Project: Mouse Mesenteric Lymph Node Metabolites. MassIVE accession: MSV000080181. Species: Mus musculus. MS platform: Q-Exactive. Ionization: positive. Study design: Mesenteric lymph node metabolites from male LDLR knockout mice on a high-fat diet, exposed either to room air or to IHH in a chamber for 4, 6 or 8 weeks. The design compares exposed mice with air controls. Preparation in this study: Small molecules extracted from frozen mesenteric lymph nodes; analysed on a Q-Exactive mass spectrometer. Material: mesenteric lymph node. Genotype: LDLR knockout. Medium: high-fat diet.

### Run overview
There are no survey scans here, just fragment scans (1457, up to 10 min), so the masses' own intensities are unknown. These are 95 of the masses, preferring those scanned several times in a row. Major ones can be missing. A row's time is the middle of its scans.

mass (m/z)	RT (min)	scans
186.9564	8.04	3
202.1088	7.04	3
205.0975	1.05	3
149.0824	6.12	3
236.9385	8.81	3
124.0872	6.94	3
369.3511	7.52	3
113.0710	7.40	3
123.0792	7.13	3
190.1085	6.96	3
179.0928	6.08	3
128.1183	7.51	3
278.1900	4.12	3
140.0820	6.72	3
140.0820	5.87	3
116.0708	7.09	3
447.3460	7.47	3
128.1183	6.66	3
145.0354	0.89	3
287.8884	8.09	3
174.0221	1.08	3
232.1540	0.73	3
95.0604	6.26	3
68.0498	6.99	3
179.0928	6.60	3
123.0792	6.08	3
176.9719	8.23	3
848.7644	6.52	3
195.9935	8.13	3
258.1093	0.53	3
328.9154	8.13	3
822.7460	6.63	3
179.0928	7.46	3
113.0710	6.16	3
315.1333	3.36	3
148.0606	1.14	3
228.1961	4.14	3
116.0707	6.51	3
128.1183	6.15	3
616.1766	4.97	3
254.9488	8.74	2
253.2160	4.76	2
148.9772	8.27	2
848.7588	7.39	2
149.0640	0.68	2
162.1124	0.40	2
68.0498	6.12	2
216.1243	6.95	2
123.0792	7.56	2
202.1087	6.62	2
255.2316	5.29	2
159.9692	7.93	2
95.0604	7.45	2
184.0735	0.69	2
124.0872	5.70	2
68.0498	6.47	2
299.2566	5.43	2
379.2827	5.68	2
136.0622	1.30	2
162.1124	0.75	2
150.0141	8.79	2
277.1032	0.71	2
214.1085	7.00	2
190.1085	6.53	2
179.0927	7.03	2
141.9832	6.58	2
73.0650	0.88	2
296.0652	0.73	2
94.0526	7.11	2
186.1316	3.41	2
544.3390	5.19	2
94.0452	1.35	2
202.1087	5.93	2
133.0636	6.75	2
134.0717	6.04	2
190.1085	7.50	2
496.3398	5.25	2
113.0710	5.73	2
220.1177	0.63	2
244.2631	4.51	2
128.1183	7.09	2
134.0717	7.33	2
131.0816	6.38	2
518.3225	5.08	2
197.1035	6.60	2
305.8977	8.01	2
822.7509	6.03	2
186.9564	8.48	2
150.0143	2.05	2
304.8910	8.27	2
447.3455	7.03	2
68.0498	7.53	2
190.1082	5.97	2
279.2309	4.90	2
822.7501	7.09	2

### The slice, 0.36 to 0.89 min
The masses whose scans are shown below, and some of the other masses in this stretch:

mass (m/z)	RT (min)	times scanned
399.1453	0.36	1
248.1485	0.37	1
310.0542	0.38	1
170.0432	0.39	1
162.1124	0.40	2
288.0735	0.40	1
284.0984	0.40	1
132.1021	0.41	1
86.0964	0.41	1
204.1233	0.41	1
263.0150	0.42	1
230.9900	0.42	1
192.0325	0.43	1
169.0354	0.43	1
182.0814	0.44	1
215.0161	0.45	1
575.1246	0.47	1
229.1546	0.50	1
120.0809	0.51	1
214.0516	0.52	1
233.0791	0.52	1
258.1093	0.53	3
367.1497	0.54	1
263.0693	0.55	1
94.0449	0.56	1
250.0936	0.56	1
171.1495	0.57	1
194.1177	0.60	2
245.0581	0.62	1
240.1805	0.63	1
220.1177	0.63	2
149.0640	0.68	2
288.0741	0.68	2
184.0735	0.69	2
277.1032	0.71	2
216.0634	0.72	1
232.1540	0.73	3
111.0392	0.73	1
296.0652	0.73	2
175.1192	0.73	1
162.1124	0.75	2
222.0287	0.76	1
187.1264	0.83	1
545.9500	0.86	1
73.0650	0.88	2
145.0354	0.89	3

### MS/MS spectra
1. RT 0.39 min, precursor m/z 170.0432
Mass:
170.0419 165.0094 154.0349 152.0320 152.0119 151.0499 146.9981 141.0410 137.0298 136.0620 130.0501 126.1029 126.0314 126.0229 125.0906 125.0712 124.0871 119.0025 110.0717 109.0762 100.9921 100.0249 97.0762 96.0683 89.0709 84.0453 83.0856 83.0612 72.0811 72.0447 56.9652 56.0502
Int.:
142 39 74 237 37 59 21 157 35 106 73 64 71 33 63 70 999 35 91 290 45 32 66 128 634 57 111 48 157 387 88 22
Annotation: Best ion formula, uncertain: C5H9NNaO4+. Another ion of the same compound would help confirm this.

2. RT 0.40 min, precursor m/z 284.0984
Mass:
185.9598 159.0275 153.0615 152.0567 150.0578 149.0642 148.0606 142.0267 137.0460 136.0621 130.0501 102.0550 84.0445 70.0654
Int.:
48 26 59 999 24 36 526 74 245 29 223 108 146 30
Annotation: [M+H]+ of C10H13N5O5; best candidate, uncertain: Guanosine, Nc1nc2c(ncn2C2OC(CO)C(O)C2O)c(=O)[nH]1. (p = 0.69).
Chance of each structure for C10H13N5O5 [M+H]+: Guanosine, Nc1nc2c(ncn2C2OC(CO)C(O)C2O)c(=O)[nH]1, p=69% | something else, p=31%
Peak formulas, by exact mass: 84.0445 C4H6NO+ | 102.0550 C4H8NO2+ (C6H6N4O3 lost) | 130.0501 C5H8NO3+ (C5H6N4O2 lost) | 137.0460 C5H5N4O+ (C5H9NO4 lost) | 148.0606 C5H10NO4+ (C5H4N4O lost) | 152.0567 C5H6N5O+ (C5H8O4 lost)

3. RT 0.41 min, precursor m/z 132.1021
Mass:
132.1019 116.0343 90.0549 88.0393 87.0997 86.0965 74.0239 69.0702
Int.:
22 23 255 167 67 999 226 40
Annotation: Tentatively Leucine, CC(C)CC(N)C(=O)O or a related isomer (C6H13NO2, [M+H]+). (p = 0.56). Class: Carboxylic acids and derivatives.
Peak formulas, by exact mass: 69.0702 C5H9+ (CH5NO2 lost) | 74.0239 C2H4NO2+ (C4H10 lost) | 86.0965 C5H12N+ (CH2O2 lost) | 88.0393 C3H6NO2+ (C3H8 lost) | 90.0549 C3H8NO2+ (C3H6 lost) | 132.1019 C6H14NO2+ precursor

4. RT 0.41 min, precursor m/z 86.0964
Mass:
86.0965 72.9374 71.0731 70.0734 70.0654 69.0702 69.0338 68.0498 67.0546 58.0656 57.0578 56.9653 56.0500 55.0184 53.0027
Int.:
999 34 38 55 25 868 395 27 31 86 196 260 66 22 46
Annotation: C5H12N+; most likely C5H11N as [M+H]+. No structure assigned. (p = 0.79).
Chance of each structure for C5H11N [M+H]+: pentan-2-imine, CCCC(C)=N, p=5% | Piperidine, C1CCNCC1, p=5% | 2-methylbutan-1-imine, CCC(C)C=N, p=3% | something else, p=87%
Peak formulas, by exact mass: 56.0500 C3H6N+ (C2H6 lost) | 58.0656 C3H8N+ (C2H4 lost) | 69.0702 C5H9+ (NH3 lost) | 86.0965 C5H12N+ precursor

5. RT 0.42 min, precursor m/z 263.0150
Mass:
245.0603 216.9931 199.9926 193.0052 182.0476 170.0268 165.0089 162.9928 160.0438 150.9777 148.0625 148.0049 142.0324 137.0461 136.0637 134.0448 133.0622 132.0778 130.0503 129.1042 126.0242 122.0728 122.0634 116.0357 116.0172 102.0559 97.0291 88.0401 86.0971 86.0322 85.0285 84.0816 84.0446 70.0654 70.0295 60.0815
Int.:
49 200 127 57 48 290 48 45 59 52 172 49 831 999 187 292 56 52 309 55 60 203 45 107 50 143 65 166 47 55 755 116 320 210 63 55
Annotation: Fragments with one fitting formula: 97.0291 C5H5O2+, 85.0285 C4H5O2+, 60.0815 C3H10N+. Often a marker: 85.0285 (the acylcarnitine marker); isomers are possible. Formula candidates: C8H11N2O4S2+, score 0.46.

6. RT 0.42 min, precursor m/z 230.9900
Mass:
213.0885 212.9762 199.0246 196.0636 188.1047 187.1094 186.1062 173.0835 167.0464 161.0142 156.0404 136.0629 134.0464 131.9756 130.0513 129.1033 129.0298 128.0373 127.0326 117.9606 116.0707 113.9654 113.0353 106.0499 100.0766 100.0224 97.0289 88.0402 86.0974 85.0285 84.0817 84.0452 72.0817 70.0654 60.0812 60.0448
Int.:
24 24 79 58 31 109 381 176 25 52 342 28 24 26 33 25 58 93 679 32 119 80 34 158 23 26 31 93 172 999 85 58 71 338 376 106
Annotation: No confident match or formula.

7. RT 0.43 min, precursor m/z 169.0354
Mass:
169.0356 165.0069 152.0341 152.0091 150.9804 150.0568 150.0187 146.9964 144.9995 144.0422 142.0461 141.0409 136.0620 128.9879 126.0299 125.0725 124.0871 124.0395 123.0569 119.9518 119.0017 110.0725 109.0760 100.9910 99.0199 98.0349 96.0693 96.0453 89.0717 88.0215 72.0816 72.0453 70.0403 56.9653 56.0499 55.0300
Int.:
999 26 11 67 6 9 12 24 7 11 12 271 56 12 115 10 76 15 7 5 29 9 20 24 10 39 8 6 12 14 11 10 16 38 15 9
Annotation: Likely Uric acid, O=c1[nH]c(=O)c2[nH]c(O)nc2[nH]1 (C5H4N4O3, [M+H]+). (p = 0.83). Class: Imidazopyrimidines.
Chance of each structure for C5H4N4O3 [M+H]+: Uric acid, O=c1[nH]c(=O)c2[nH]c(O)nc2[nH]1, p=83% | something else, p=17%
Peak formulas, by exact mass: 98.0349 C3H4N3O+ (C2HNO2 lost) | 126.0299 C4H4N3O2+ (HNCO lost) | 141.0409 C4H5N4O2+ (CO lost) | 169.0356 C5H5N4O3+ precursor

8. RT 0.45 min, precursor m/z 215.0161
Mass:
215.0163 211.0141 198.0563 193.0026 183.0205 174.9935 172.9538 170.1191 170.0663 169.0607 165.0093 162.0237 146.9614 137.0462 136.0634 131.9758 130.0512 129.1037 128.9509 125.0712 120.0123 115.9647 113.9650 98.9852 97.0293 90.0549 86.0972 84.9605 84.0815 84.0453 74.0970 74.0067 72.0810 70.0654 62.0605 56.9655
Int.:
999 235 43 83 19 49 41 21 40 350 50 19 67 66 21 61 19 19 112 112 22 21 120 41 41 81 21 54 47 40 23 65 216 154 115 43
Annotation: Unassigned.

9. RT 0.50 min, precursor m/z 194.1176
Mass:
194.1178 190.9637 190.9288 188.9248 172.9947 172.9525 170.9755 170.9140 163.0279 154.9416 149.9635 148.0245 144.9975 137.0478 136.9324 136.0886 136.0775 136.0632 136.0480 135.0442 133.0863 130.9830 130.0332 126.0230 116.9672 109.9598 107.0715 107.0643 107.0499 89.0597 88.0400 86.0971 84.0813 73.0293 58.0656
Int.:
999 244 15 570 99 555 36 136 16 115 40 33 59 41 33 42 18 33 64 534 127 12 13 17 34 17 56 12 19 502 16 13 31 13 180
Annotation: The ion is C11H16NO2+. This scan alone may not settle the call.

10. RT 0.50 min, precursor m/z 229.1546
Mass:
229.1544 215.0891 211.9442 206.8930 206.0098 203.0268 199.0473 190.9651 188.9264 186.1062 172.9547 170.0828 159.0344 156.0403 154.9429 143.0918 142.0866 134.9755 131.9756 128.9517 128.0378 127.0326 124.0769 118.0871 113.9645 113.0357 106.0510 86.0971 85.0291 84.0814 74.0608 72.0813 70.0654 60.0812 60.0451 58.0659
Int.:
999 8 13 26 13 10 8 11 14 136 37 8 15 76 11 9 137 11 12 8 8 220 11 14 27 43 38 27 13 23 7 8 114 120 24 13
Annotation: C11H21N2O3+; most likely C11H20N2O3 as [M+H]+. No structure assigned. (p = 0.93). Class: Carboxylic acids and derivatives. This scan alone may not settle the call.
Chance of each structure for C11H20N2O3 [M+H]+: H-Ile-Pro-OH, CCC(C)C(N)C(=O)N1CCCC1C(=O)O, p=13% | Leucylproline, CC(C)CC(N)C(=O)N1CCCC1C(=O)O, p=8% | something else, p=79%
Peak formulas, by exact mass: 58.0659 C3H8N+ (C8H13NO3 lost) | 60.0451 C2H6NO+ (C9H15NO2 lost) | 60.0812 C3H10N+ (C8H11NO3 lost) | 70.0654 C4H8N+ (C7H13NO3 lost) | 84.0814 C5H10N+ (C6H11NO3 lost) | 85.0291 C4H5O2+ (C7H16N2O lost) | 86.0971 C5H12N+ (C6H9NO3 lost) | 106.0510 C3H8NO3+ (C8H13N lost) | 113.0357 C4H5N2O2+ (C7H16O lost) | 118.0871 C5H12NO2+ (C6H9NO lost) | 124.0769 C7H10NO+ (C4H11NO2 lost) | 142.0866 C7H12NO2+ (C4H9NO lost) | 229.1544 C11H21N2O3+ precursor

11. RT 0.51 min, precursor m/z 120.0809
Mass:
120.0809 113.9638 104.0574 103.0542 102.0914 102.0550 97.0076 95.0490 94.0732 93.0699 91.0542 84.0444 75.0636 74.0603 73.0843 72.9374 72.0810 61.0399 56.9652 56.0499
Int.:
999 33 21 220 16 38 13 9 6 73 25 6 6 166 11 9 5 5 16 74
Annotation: Best ion formula, uncertain: C8H10N+. This spectrum alone may not be enough to confirm it. (p = 0.73).
Peak formulas, by exact mass: 56.0499 C3H6N+ (C5H4 lost) | 91.0542 C7H7+ (CH3N lost) | 93.0699 C7H9+ (HCN lost) | 103.0542 C8H7+ (NH3 lost) | 120.0809 C8H10N+ precursor

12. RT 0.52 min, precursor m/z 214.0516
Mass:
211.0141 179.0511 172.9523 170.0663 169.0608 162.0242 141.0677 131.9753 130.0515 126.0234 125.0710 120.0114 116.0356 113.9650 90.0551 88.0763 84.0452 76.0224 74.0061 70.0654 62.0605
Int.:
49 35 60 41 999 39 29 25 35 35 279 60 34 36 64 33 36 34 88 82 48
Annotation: Fragments with one fitting formula: 90.0551 C3H8NO2+, 70.0654 C4H8N+.

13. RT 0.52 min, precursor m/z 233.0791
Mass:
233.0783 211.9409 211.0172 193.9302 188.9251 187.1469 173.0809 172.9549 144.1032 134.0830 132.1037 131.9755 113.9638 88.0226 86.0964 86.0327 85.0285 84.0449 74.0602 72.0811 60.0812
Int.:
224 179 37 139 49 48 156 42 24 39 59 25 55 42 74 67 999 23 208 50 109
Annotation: Fragments with one fitting formula: 86.0964 C5H12N+, 85.0285 C4H5O2+, 74.0602 C3H8NO+, 72.0811 C4H10N+, 60.0812 C3H10N+. Often a marker: 85.0285 (the acylcarnitine marker); isomers are possible.

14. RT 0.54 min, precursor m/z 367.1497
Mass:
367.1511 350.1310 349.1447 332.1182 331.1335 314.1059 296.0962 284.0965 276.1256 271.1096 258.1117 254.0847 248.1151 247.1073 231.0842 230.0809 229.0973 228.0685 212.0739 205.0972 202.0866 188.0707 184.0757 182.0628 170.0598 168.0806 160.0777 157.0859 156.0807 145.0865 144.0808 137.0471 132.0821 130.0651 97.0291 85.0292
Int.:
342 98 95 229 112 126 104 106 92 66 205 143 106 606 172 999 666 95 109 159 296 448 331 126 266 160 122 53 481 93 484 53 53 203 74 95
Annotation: Neutral losses: C6H10O5 to 205.0972. Fragments with one fitting formula: 156.0807 C11H10N+, 144.0808 C10H10N+, 130.0651 C9H8N+, 97.0291 C5H5O2+, 85.0292 C4H5O2+. Often a marker: 130.0651 (indole methylene); isomers are possible.

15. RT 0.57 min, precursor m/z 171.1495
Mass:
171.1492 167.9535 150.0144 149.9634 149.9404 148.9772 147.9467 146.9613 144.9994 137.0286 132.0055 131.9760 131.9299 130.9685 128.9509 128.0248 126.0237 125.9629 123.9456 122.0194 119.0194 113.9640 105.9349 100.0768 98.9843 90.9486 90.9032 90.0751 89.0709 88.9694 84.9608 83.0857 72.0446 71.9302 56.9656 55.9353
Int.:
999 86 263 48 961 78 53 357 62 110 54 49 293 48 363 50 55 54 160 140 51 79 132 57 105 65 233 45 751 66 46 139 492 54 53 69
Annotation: Best ion formula, uncertain: C9H19N2O+. Much of the strong signal is not assigned to this ion.

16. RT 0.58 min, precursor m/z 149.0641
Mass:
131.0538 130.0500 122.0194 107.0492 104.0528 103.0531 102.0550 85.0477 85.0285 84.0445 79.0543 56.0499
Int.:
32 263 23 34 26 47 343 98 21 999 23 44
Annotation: Likely glutamic acid, NC(CCC(=O)O)C(=O)O (C5H9NO4, [M+H]+). (p = 0.86) Class: Carboxylic acids and derivatives. What was isolated is the M+1 isotope of that ion.

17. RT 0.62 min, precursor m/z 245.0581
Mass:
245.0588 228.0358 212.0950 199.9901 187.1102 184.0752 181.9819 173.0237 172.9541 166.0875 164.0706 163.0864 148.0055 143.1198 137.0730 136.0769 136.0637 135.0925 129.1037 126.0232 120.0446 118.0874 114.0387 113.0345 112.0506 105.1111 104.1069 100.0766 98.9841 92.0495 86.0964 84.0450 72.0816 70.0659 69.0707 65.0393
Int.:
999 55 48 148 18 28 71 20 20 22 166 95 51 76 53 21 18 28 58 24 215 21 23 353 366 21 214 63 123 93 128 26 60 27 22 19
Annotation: Best ion formula, uncertain: C9H13N2O4S+. Another ion of the same compound would help confirm this.

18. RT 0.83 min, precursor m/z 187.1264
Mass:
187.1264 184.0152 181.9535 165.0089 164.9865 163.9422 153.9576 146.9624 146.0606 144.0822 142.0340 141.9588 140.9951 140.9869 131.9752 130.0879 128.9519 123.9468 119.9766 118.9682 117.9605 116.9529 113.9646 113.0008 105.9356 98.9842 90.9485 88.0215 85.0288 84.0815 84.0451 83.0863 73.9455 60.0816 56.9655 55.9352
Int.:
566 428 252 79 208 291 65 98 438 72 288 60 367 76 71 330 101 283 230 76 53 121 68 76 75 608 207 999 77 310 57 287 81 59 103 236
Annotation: Best ion formula, uncertain: C9H19N2S+. This spectrum alone may not be enough to confirm it. Much of the strong signal is not assigned to this ion.

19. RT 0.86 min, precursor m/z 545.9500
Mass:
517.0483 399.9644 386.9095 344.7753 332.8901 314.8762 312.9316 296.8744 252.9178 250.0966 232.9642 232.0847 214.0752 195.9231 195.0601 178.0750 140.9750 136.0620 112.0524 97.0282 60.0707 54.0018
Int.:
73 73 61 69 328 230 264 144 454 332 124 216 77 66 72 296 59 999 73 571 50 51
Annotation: Tentatively Phosphoadenosine phosphosulfate, Nc1ncnc2c1ncn2C1OC(COP(=O)(O)OS(=O)(=O)O)C(OP(=O)(O)O)C1O or a related isomer (C10H15N5O13P2S, [M+K]+). (p = 0.56). Class: Purine nucleotides.
Chance of each structure for C10H15N5O13P2S [M+K]+: Phosphoadenosine phosphosulfate, Nc1ncnc2c1ncn2C1OC(COP(=O)(O)OS(=O)(=O)O)C(OP(=O)(O)O)C1O, p=34% | 2'-phospho-5'-adenylyl sulfate, Nc1ncnc2c1ncn2C1OC(COP(=O)(O)OS(=O)(=O)O)C(O)C1OP(=O)(O)O, p=4% | something else, p=62%
Peak formulas, by exact mass: 97.0282 C5H5O2+ | 136.0620 C5H6N5+ | 140.9750 C4HN2O2S+

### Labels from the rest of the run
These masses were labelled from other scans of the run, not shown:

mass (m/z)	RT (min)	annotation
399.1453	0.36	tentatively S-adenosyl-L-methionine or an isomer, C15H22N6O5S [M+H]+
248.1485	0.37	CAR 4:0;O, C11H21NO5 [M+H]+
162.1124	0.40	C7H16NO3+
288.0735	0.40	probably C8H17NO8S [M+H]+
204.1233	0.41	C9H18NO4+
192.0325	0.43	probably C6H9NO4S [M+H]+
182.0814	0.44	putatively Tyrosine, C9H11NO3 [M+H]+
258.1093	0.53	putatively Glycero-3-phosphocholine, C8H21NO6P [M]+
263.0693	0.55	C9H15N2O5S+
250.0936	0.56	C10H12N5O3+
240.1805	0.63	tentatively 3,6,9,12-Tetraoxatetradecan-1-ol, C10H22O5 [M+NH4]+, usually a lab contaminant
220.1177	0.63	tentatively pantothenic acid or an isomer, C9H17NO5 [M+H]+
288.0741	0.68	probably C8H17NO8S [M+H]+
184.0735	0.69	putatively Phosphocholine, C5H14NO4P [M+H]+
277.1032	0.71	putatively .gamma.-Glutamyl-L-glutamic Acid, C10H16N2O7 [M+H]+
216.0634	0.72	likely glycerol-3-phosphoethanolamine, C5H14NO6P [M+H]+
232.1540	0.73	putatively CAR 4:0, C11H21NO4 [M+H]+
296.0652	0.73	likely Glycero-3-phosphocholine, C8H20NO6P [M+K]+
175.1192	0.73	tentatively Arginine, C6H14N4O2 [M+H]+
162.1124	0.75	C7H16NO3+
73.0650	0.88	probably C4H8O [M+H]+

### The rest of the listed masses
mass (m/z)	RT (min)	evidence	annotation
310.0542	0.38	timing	probably [M+Na]+ of the molecule that gives 288.0735 (C8H17NO8S)
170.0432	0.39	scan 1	tentatively C5H9NNaO4+
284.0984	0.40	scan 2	tentatively Guanosine, C10H13N5O5 [M+H]+
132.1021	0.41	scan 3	tentatively Leucine or an isomer, C6H13NO2 [M+H]+
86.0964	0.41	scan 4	probably C5H11N [M+H]+
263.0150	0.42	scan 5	no label
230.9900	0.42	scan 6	no label
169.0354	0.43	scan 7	likely Uric acid, C5H4N4O3 [M+H]+
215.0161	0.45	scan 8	no label
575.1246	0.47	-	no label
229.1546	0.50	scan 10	probably C11H20N2O3 [M+H]+
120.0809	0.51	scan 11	tentatively C8H10N+
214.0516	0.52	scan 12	no label
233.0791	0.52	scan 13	no label
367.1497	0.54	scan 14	no label
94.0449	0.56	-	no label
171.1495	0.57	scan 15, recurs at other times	tentatively C9H19N2O+ (the spectrum may be mixed) (perhaps background, or a peak's tail)
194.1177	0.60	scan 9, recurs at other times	probably C11H16NO2+ (perhaps background, or a peak's tail)
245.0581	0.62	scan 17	tentatively C9H13N2O4S+
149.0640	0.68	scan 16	perhaps an isotope peak of C5H10NO4+
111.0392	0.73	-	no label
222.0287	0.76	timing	probably [M+K]+ of the molecule that gives 184.0735 (putatively Phosphocholine)
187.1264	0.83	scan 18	tentatively C9H19N2S+ (the spectrum may be mixed)
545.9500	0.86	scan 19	tentatively Phosphoadenosine phosphosulfate or an isomer, C10H15N5O13P2S [M+K]+
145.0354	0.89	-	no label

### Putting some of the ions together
- At 0.40 min, 2 masses probably come from one molecule, C8H17NO8S: 288.0735 [M+H]+ and 310.0542 [M+Na]+.
- At 0.69 min, 2 masses probably come from one molecule, putatively Phosphocholine (C5H14NO4P): 184.0735 [M+H]+ and 222.0287 [M+K]+.